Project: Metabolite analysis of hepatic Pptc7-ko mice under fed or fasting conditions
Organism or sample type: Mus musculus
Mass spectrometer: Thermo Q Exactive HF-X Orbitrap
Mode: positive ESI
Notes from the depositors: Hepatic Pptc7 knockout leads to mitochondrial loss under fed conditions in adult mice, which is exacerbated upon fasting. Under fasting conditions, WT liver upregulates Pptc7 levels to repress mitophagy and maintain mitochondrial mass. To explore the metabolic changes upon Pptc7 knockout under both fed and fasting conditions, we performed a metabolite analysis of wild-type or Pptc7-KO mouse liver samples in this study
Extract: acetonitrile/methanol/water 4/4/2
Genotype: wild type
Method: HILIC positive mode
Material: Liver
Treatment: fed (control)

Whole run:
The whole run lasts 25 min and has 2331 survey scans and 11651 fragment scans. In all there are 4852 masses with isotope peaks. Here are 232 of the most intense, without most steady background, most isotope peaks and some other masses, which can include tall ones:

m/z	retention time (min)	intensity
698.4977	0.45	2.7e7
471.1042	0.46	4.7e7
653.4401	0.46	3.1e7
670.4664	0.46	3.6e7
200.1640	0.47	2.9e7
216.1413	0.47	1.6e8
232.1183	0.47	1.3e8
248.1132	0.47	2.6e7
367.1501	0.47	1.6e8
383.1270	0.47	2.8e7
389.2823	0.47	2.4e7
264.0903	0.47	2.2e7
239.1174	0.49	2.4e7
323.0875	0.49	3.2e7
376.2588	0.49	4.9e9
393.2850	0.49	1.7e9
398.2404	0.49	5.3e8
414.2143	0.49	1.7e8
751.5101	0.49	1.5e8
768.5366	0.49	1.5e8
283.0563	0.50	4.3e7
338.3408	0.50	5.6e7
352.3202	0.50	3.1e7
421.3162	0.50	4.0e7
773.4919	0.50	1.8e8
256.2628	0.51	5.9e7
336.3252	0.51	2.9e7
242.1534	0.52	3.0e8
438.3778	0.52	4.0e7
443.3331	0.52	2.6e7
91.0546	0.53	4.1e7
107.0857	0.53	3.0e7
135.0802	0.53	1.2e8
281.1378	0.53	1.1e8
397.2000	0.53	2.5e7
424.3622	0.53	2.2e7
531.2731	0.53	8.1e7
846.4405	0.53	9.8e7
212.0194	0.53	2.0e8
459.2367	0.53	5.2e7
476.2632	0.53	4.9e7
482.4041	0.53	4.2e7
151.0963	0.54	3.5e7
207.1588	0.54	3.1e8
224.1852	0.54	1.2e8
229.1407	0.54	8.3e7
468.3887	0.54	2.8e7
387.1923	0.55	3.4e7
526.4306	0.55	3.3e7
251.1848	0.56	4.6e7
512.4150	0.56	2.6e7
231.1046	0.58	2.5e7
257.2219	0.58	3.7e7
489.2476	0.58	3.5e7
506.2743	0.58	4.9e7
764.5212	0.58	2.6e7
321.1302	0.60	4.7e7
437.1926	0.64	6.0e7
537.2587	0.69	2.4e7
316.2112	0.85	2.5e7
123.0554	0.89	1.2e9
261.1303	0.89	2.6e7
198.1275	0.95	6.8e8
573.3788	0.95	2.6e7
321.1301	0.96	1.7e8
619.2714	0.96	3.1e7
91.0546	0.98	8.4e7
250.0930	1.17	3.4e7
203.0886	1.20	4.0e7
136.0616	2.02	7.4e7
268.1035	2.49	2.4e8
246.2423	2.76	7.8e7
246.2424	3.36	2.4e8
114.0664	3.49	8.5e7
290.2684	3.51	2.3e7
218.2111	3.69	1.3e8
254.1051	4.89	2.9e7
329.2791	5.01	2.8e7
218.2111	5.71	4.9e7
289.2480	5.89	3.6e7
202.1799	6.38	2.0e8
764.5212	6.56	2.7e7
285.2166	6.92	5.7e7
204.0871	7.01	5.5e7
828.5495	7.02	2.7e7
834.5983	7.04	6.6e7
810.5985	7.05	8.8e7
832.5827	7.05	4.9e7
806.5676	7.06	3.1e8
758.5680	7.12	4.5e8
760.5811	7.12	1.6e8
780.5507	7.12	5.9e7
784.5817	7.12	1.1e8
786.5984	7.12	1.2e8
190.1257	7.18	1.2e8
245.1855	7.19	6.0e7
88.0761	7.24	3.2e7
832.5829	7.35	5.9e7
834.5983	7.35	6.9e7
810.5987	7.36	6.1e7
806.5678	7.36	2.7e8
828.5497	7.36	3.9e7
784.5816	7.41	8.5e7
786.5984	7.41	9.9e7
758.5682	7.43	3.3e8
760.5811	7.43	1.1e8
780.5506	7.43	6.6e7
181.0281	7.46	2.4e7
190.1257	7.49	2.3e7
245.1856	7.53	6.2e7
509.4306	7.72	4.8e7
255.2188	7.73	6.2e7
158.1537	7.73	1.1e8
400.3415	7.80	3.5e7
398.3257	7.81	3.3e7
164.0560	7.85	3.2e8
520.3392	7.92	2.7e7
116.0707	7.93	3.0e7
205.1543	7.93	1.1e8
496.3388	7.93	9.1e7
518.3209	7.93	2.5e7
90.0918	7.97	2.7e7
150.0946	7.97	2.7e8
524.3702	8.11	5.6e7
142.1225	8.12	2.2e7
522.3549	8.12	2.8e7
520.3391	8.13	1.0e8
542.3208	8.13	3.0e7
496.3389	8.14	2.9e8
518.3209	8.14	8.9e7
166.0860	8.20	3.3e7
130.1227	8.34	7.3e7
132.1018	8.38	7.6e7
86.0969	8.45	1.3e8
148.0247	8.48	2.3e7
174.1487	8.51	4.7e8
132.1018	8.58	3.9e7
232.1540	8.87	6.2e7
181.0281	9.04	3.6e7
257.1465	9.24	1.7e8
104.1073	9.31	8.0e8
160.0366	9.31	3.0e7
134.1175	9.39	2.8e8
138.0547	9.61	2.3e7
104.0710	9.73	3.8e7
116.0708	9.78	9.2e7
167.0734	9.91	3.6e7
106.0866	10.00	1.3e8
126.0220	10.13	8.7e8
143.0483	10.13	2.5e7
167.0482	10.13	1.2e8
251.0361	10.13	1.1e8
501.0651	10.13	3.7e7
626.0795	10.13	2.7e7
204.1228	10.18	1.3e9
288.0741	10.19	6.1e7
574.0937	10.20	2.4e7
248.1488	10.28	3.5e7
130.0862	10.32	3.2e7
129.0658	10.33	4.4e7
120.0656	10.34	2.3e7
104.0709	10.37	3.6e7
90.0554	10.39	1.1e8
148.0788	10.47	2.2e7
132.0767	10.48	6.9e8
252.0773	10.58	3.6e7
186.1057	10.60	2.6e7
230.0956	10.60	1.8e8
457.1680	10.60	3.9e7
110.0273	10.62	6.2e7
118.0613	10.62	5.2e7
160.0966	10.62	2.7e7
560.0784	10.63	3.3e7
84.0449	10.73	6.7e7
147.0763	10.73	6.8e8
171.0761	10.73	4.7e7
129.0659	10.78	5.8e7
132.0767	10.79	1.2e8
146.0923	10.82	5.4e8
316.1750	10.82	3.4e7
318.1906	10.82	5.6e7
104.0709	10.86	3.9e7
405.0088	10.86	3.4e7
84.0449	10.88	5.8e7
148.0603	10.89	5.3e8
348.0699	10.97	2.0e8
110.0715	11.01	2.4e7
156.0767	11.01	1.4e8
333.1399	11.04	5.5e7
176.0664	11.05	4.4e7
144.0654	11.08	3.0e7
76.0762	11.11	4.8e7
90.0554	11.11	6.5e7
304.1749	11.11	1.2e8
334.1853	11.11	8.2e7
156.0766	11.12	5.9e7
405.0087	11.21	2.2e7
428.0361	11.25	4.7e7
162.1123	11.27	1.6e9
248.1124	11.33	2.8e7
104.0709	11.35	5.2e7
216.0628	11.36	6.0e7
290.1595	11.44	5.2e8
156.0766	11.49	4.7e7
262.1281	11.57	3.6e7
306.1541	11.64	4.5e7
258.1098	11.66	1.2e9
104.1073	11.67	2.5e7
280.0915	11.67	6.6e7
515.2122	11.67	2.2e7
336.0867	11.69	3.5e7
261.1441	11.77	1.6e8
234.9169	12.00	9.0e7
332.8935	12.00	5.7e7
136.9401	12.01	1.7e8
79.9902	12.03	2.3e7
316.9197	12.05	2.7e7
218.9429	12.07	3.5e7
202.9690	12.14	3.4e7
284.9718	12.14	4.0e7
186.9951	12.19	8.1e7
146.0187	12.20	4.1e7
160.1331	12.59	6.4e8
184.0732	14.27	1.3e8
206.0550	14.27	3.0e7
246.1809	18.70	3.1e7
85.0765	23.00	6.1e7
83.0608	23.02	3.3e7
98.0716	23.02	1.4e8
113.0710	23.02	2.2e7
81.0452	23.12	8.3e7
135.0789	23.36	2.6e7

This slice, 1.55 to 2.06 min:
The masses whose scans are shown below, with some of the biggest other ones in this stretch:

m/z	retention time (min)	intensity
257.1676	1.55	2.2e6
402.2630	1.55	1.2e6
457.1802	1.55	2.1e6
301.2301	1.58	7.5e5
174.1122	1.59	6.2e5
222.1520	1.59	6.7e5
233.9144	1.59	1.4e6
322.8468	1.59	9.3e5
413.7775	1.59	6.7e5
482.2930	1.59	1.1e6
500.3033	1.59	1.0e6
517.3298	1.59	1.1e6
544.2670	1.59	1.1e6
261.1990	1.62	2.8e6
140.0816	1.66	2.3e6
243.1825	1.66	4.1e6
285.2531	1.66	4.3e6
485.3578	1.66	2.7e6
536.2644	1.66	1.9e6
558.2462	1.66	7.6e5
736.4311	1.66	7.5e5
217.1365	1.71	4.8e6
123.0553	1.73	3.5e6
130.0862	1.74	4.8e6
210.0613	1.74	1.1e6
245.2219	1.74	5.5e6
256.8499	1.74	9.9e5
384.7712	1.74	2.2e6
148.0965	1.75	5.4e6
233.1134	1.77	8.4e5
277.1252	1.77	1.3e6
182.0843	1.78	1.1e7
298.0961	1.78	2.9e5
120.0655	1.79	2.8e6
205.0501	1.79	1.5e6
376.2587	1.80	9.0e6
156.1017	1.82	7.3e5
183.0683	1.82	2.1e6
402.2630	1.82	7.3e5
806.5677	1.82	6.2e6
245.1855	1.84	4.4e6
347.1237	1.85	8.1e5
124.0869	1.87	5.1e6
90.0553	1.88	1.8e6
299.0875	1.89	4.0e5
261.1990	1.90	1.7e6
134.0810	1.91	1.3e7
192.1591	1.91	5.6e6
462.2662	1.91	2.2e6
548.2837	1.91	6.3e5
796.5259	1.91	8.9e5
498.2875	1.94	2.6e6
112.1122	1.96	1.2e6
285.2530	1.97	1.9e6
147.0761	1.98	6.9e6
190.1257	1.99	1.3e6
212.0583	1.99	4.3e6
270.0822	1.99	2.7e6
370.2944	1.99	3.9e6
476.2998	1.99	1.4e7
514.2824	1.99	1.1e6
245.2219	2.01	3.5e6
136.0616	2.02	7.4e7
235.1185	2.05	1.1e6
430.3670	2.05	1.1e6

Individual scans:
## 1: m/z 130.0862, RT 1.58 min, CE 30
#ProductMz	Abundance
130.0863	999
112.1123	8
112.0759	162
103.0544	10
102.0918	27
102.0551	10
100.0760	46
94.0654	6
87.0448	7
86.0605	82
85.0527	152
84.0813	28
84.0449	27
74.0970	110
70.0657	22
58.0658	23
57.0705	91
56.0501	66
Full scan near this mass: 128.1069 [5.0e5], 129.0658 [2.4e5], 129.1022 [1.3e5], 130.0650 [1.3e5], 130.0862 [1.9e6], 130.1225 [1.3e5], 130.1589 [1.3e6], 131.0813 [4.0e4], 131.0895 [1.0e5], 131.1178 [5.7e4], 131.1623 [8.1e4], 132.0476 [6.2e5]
Fragments: 112.0759 C6H10NO+, 86.0605 C4H8NO+, 74.0970 C4H12N+, 57.0705 C4H9+. Composition C6H12NO2+; not identified further.
Chance of each structure for C6H11NO2 [M+H]+: 2-morpholin-4-ylacetaldehyde, O=CCN1CCOCC1, p=23% | 4,6-dioxa-1-azabicyclo[3.3.1]nonane, C1CN2CCOC(C2)O1, p=4% | none of these, p=73%

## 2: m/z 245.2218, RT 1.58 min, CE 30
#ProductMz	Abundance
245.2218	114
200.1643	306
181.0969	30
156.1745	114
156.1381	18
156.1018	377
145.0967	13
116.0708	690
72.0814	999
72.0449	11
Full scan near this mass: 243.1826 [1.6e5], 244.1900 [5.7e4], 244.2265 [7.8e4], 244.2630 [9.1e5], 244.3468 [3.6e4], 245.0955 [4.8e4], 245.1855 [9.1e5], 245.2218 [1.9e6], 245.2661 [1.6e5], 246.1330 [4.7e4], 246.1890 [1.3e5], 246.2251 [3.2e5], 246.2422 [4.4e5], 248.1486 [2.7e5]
Assigned product ions: 200.1643 C11H22NO2+, 156.1745 C10H22N+, 116.0708 C5H10NO2+, 72.0814 C4H10N+. Composition C13H29N2O2+; not identified further.

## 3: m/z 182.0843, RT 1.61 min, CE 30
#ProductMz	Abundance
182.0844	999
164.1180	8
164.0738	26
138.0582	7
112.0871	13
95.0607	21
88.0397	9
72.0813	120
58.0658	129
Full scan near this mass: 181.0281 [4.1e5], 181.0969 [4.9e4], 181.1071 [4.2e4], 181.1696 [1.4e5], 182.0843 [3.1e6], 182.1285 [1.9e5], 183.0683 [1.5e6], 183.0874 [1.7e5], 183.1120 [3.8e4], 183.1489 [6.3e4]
Ion C6H16NO3S+, likely [M+H]+ of C6H15NO3S; structure open.
Chance of each structure for C6H15NO3S [M+H]+: CN(C)CCS(=O)(=O)CCO (in silico), p=14% | none of these, p=86%

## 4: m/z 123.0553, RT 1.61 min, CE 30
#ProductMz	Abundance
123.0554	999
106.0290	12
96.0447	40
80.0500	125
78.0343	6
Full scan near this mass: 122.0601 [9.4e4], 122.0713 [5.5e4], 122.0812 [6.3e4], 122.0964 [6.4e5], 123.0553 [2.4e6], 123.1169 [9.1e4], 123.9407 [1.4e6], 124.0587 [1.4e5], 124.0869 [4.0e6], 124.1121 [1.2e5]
Losses from the precursor: HCN to 96.0447, HNCO to 80.0500. Assigned product ions: 96.0447 C5H6NO+, 80.0500 C5H6N+. [M+H]+ of C6H6N2O; probably Nicotinamide, NC(=O)c1cccnc1 or a near isomer. Likely class: Pyridines and derivatives.
Chance of each structure for C6H6N2O [M+H]+: Nicotinamide, NC(=O)c1cccnc1, p=45% | none of these, p=55%

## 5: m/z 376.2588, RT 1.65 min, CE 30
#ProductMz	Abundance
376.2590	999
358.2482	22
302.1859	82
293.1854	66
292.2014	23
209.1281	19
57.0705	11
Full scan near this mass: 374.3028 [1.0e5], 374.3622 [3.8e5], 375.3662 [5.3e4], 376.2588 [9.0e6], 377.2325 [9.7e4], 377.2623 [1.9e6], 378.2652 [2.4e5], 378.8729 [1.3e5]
Peaks explained: 358.2482 C21H32N3O2+, 302.1859 C17H24N3O2+, 293.1854 C16H25N2O3+, 292.2014 C16H26N3O2+, 209.1281 C11H17N2O2+, 57.0705 C4H9+. Composition C21H34N3O3+; not identified further. Likely class: Benzene and substituted derivatives.

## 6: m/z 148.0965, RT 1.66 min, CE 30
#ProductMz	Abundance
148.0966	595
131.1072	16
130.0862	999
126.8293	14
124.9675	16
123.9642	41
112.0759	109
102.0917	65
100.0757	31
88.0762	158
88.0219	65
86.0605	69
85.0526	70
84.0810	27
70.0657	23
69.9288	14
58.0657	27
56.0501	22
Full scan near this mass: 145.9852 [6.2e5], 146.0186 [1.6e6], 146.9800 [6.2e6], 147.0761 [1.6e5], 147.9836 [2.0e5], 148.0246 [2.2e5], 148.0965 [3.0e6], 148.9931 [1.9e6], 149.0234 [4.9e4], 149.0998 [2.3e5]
Fragment formulas: 130.0862 C6H12NO2+, 112.0759 C6H10NO+. Level 3: C6H13NO3 | [M+H]+ | N(CC)C(C(=O)O)C(C)O or isomer

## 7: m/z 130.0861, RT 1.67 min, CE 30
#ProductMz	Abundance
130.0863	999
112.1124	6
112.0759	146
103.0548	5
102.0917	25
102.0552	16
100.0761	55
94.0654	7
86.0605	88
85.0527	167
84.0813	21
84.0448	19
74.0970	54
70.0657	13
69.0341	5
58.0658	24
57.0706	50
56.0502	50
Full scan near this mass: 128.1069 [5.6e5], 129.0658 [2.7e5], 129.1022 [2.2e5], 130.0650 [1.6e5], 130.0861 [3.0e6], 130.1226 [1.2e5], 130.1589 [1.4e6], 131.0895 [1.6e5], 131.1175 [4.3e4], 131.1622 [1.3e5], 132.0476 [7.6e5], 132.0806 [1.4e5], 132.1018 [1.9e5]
Fragments: 112.0759 C6H10NO+, 100.0761 C5H10NO+, 86.0605 C4H8NO+. Composition C6H12NO2+; not identified further.

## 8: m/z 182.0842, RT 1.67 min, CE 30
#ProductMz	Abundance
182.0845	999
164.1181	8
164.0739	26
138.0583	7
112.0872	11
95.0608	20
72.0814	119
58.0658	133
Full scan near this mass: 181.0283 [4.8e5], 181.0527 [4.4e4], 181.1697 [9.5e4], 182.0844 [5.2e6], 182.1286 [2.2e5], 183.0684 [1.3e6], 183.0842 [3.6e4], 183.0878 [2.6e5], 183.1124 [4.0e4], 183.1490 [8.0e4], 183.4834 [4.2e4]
Assigned ions: 164.0739 C6H14NO2S+, 138.0583 C4H12NO2S+, 72.0814 C4H10N+, 58.0658 C3H8N+. Ion C6H16NO3S+, likely [M+H]+ of C6H15NO3S; structure open.
Chance of each structure for C6H15NO3S [M+H]+: CN(C)CCS(=O)(=O)CCO (in silico), p=14% | none of these, p=86%

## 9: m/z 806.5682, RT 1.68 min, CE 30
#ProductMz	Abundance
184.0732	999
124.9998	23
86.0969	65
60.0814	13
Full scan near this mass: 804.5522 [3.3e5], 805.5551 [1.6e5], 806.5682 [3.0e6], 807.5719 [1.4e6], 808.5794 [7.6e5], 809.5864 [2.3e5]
Fragments: 184.0732 C5H15NO4P+, 86.0969 C5H12N+. [M+H]+ of PC 38:6, C46H80NO8P.

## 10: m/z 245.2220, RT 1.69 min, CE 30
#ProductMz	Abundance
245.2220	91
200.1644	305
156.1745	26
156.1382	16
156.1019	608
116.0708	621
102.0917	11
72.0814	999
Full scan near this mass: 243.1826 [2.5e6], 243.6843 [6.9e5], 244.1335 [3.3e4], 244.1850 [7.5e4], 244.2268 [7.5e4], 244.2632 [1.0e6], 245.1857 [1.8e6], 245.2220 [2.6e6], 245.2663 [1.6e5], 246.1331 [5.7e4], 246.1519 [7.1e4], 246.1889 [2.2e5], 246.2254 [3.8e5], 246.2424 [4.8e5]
Assigned ions: 200.1644 C11H22NO2+, 116.0708 C5H10NO2+, 72.0814 C4H10N+. Composition C13H29N2O2+; not identified further.

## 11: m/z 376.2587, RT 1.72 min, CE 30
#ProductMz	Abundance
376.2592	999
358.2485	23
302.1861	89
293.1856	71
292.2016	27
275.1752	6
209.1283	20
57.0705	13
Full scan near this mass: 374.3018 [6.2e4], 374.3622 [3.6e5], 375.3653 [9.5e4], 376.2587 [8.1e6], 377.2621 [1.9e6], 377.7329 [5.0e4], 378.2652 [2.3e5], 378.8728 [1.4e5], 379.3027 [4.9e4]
Fragment formulas: 358.2485 C21H32N3O2+, 302.1861 C17H24N3O2+, 293.1856 C16H25N2O3+, 292.2016 C16H26N3O2+, 209.1283 C11H17N2O2+, 57.0705 C4H9+. Composition C21H34N3O3+; not identified further. Likely class: Benzene and substituted derivatives.

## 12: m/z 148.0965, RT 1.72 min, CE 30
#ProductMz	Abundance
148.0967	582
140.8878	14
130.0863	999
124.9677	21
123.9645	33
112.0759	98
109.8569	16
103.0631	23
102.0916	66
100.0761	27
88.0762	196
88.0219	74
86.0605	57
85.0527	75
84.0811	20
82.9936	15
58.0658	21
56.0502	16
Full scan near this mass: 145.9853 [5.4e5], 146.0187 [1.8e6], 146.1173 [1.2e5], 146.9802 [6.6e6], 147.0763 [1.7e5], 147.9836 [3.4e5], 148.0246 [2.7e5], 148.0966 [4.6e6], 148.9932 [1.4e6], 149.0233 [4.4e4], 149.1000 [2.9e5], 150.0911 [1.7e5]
Fragment formulas: 130.0863 C6H12NO2+, 88.0762 C4H10NO+. Composition C6H14NO3+; not identified further.

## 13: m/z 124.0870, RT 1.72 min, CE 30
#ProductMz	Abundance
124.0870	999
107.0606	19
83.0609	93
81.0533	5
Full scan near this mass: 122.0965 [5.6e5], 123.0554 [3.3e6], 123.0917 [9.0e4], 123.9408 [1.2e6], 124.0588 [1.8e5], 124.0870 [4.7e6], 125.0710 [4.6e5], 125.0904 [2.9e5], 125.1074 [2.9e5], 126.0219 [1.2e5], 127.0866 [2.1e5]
Fragment formulas: 107.0606 C6H7N2+, 83.0609 C4H7N2+. Composition C6H10N3+; not identified further.

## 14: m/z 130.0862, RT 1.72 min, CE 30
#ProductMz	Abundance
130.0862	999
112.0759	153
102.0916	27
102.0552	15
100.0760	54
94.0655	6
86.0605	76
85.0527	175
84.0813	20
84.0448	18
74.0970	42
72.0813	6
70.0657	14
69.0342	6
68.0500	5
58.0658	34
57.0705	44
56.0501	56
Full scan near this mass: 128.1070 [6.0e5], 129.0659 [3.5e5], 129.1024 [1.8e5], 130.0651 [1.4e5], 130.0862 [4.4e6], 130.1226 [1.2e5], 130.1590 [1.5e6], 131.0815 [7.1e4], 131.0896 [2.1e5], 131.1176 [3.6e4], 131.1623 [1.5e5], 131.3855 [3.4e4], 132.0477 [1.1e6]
Fragments: 112.0759 C6H10NO+, 86.0605 C4H8NO+, 56.0501 C3H6N+. Composition C6H12NO2+; not identified further.

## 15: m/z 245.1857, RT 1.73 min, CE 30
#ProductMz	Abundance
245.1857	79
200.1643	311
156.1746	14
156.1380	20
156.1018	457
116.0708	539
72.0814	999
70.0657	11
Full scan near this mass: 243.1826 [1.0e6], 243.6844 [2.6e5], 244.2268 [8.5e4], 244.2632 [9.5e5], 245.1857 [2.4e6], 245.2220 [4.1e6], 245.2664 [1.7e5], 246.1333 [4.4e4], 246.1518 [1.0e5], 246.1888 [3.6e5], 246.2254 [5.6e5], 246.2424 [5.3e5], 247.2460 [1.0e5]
Fragments: 116.0708 C5H10NO2+, 72.0814 C4H10N+. Composition C12H25N2O3+; not identified further.

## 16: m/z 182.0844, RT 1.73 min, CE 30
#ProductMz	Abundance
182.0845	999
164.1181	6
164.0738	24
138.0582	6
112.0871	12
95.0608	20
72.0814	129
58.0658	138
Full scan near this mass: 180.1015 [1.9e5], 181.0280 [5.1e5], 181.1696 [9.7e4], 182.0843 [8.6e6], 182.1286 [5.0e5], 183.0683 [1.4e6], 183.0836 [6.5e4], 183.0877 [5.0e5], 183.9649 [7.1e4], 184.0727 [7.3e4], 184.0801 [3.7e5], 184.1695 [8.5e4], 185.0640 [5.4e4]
Assigned ions: 164.0738 C6H14NO2S+, 138.0582 C4H12NO2S+, 72.0814 C4H10N+, 58.0658 C3H8N+. Ion C6H16NO3S+, likely [M+H]+ of C6H15NO3S; structure open.
Chance of each structure for C6H15NO3S [M+H]+: CN(C)CCS(=O)(=O)CCO (in silico), p=14% | none of these, p=86%

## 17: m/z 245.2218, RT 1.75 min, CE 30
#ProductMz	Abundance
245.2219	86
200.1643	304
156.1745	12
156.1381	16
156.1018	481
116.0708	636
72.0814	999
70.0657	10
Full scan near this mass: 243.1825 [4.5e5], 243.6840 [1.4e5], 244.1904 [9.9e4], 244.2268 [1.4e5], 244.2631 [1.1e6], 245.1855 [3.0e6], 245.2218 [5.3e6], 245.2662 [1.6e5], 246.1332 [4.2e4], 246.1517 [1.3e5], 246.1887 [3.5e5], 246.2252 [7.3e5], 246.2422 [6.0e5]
Assigned product ions: 200.1643 C11H22NO2+, 116.0708 C5H10NO2+, 72.0814 C4H10N+. Composition C13H29N2O2+; not identified further.

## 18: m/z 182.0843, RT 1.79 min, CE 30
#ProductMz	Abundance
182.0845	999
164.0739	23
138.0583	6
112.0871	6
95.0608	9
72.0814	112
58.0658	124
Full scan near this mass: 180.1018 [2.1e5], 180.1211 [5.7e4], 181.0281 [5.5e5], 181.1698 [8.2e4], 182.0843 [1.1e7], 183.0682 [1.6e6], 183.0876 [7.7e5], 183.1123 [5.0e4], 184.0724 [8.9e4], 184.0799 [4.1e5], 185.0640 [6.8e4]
Assigned ions: 164.0739 C6H14NO2S+, 138.0583 C4H12NO2S+, 72.0814 C4H10N+, 58.0658 C3H8N+. Ion C6H16NO3S+, likely [M+H]+ of C6H15NO3S; structure open.
Chance of each structure for C6H15NO3S [M+H]+: CN(C)CCS(=O)(=O)CCO (in silico), p=14% | none of these, p=86%

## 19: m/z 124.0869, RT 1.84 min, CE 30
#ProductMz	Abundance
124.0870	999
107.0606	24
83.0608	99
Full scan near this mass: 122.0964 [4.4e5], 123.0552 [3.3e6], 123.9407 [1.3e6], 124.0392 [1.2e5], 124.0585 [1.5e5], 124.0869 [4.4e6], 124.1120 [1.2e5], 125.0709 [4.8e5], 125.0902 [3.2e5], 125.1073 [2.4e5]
Losses from the precursor: NH3 to 107.0606. Composition C6H10N3+; not identified further. A better scan would help confirm this.

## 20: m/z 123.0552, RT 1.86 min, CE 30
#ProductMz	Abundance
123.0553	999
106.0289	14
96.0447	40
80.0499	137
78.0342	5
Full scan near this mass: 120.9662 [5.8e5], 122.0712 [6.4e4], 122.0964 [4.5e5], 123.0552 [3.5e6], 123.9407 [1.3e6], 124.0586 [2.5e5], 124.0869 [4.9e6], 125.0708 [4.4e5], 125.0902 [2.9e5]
Losses from the precursor: NH3 to 106.0289, HCN to 96.0447, HNCO to 80.0499. Peaks explained: 106.0289 C6H4NO+, 96.0447 C5H6NO+, 80.0499 C5H6N+. [M+H]+ of C6H6N2O; probably Nicotinamide, NC(=O)c1cccnc1 or a near isomer. Likely class: Pyridines and derivatives.
Chance of each structure for C6H6N2O [M+H]+: Nicotinamide, NC(=O)c1cccnc1, p=45% | none of these, p=55%

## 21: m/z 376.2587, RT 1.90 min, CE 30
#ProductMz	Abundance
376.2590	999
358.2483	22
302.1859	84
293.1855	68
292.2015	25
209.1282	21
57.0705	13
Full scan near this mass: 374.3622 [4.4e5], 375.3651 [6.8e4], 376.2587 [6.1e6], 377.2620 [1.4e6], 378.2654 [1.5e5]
Losses from the precursor: H2O to 358.2483. Assigned ions: 358.2483 C21H32N3O2+, 302.1859 C17H24N3O2+, 293.1855 C16H25N2O3+, 292.2015 C16H26N3O2+. [M+H]+ of C21H33N3O3, probably CC(C)(C)C(=O)Nc1cc(NC(=O)C(C)(C)C)cc(NC(=O)C(C)(C)C)c1. Likely class: Benzene and substituted derivatives.
Chance of each structure for C21H33N3O3 [M+H]+: CC(C)(C)C(=O)Nc1cc(NC(=O)C(C)(C)C)cc(NC(=O)C(C)(C)C)c1, p=76% | none of these, p=24%

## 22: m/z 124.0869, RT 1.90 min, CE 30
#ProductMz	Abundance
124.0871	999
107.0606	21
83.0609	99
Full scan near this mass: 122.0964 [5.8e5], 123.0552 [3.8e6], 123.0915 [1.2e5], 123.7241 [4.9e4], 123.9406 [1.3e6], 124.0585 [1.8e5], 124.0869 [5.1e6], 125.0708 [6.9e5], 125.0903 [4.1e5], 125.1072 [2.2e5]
Losses from the precursor: NH3 to 107.0606. Composition C6H10N3+; not identified further. A better scan would help confirm this.

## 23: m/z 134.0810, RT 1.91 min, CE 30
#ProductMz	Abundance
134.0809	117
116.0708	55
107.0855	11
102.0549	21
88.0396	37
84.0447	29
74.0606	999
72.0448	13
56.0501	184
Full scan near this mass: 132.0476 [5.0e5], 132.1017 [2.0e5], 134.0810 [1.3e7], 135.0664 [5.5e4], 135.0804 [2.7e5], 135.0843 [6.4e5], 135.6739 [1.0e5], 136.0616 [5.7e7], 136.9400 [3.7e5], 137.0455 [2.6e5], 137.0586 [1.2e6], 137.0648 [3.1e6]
Assigned ions: 116.0708 C5H10NO2+, 74.0606 C3H8NO+, 56.0501 C3H6N+. Ion C5H12NO3+, likely [M+H]+ of C5H11NO3; structure open. Likely class: Carboxylic acids and derivatives.
Chance of each structure for C5H11NO3 [M+H]+: methyl (2S)-2-amino-4-hydroxybutanoate, COC(=O)C(N)CCO (in silico), p=13% | methyl (2S,3S)-2-amino-3-hydroxybutanoate, COC(=O)C(N)C(C)O, p=5% | none of these, p=82%

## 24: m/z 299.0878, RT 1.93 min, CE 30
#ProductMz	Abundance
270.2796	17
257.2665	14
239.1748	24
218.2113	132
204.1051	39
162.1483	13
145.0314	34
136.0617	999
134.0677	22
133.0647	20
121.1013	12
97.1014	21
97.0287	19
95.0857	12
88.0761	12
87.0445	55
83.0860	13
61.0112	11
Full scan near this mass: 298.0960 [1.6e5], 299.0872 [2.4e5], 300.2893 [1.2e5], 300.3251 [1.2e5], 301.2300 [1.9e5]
Fragments with one fitting formula: 136.0617 C5H6N5+, 87.0445 C4H7O2+. No confident formula. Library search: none.

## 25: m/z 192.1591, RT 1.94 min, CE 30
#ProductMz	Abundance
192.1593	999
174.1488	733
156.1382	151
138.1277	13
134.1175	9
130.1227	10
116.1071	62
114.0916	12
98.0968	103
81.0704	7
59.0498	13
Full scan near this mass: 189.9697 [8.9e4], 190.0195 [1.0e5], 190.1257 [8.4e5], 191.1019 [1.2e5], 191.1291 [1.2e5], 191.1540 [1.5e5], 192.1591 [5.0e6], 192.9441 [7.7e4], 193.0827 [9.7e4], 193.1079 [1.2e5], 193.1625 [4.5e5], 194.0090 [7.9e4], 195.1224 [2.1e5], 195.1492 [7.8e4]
Neutral losses: H2O (water) to 174.1488, H4O2 (two waters) to 156.1382. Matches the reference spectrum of Triisopropanolamine. Formula C9H21NO3, ion [M+H]+, structure CC(O)CN(CC(C)O)CC(C)O.

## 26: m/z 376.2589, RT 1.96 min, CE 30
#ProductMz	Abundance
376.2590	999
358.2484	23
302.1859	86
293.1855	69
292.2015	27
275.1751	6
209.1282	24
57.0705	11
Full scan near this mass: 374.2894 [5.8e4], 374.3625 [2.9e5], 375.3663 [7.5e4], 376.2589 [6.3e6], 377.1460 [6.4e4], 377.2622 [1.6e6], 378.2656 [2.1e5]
Losses from the precursor: H2O to 358.2484. Fragments: 302.1859 C17H24N3O2+, 293.1855 C16H25N2O3+. [M+H]+ of C21H33N3O3, probably CC(C)(C)C(=O)Nc1cc(NC(=O)C(C)(C)C)cc(NC(=O)C(C)(C)C)c1. Likely class: Benzene and substituted derivatives.
Chance of each structure for C21H33N3O3 [M+H]+: CC(C)(C)C(=O)Nc1cc(NC(=O)C(C)(C)C)cc(NC(=O)C(C)(C)C)c1, p=76% | none of these, p=24%

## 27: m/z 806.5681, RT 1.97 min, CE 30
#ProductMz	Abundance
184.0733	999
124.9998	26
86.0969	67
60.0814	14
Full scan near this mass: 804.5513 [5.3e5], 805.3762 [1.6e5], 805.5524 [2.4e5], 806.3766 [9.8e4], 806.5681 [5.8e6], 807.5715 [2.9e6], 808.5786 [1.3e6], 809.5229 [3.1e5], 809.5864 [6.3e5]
Assigned product ions: 184.0733 C5H15NO4P+, 86.0969 C5H12N+. [M+H]+ of PC 38:6, C46H80NO8P.

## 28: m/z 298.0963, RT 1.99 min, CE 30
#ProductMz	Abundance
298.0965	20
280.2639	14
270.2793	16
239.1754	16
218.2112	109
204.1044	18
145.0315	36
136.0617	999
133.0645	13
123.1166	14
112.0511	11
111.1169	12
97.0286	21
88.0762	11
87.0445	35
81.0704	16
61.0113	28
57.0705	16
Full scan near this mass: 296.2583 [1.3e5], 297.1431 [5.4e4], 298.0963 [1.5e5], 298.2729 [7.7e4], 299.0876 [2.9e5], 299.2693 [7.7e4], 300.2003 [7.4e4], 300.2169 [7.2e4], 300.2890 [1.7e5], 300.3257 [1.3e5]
[M+H]+ of C11H15N5O3S; best candidate, uncertain: 5'-methylthioadenosine, CSCC1OC(n2cnc3c(N)ncnc32)C(O)C1O. Likely class: 5'-deoxyribonucleosides.
Chance of each structure for C11H15N5O3S [M+H]+: 5'-methylthioadenosine, CSCC1OC(n2cnc3c(N)ncnc32)C(O)C1O, p=57% | none of these, p=43%

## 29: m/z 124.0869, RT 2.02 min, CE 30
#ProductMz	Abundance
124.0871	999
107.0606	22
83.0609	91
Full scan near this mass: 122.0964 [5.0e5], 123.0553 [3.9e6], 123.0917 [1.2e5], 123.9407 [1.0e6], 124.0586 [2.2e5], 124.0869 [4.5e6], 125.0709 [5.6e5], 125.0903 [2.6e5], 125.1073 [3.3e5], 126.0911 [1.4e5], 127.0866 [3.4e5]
Losses from the precursor: NH3 to 107.0606. Composition C6H10N3+; not identified further. A better scan would help confirm this.

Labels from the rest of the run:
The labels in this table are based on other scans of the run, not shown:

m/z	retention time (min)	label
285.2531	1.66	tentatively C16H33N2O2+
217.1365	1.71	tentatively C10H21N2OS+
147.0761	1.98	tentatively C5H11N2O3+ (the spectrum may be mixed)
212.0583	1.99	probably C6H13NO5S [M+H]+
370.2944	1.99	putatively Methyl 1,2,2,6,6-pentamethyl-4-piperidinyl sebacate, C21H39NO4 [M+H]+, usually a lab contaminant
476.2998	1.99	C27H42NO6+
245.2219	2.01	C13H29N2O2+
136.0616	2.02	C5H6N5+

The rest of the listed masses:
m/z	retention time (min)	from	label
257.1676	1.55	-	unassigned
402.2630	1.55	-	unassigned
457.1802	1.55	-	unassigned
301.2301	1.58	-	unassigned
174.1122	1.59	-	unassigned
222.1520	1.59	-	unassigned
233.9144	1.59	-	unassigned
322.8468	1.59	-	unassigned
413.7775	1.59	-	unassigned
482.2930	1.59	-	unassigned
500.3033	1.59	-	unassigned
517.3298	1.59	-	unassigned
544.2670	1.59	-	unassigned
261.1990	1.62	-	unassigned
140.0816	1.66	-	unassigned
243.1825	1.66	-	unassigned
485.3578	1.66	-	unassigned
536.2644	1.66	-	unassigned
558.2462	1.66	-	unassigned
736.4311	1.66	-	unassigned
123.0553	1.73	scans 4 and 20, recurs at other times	likely Nicotinamide or an isomer, C6H6N2O [M+H]+ (perhaps background, or a peak's tail)
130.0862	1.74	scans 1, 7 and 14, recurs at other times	C6H12NO2+ (perhaps background, or a peak's tail)
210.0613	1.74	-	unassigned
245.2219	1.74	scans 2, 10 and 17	C13H29N2O2+
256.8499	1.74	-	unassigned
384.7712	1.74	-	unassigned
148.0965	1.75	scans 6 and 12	tentatively CCNC(C(=O)O)C(C)O or an isomer, C6H13NO3 [M+H]+
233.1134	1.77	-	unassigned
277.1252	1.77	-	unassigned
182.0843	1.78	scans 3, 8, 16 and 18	probably C6H15NO3S [M+H]+
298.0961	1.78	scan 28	tentatively 5'-methylthioadenosine, C11H15N5O3S [M+H]+
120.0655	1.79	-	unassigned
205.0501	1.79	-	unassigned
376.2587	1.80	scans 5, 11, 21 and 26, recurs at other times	likely CC(C)(C)C(=O)Nc1cc(NC(=O)C(C)(C)C)cc(NC(=O)C(C)(C)C)c1, C21H33N3O3 [M+H]+, usually a lab contaminant (perhaps background, or a peak's tail)
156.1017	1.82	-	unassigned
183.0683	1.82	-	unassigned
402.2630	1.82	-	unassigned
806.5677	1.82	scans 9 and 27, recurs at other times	PC 38:6, C46H80NO8P [M+H]+ (perhaps background, or a peak's tail)
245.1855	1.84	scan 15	C12H25N2O3+
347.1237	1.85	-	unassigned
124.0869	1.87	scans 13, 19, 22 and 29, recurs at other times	C6H10N3+ (perhaps background, or a peak's tail)
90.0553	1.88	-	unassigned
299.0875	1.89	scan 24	unassigned
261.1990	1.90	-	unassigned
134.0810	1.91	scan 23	probably C5H11NO3 [M+H]+
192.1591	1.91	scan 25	putatively Triisopropanolamine, C9H21NO3 [M+H]+, usually a lab contaminant
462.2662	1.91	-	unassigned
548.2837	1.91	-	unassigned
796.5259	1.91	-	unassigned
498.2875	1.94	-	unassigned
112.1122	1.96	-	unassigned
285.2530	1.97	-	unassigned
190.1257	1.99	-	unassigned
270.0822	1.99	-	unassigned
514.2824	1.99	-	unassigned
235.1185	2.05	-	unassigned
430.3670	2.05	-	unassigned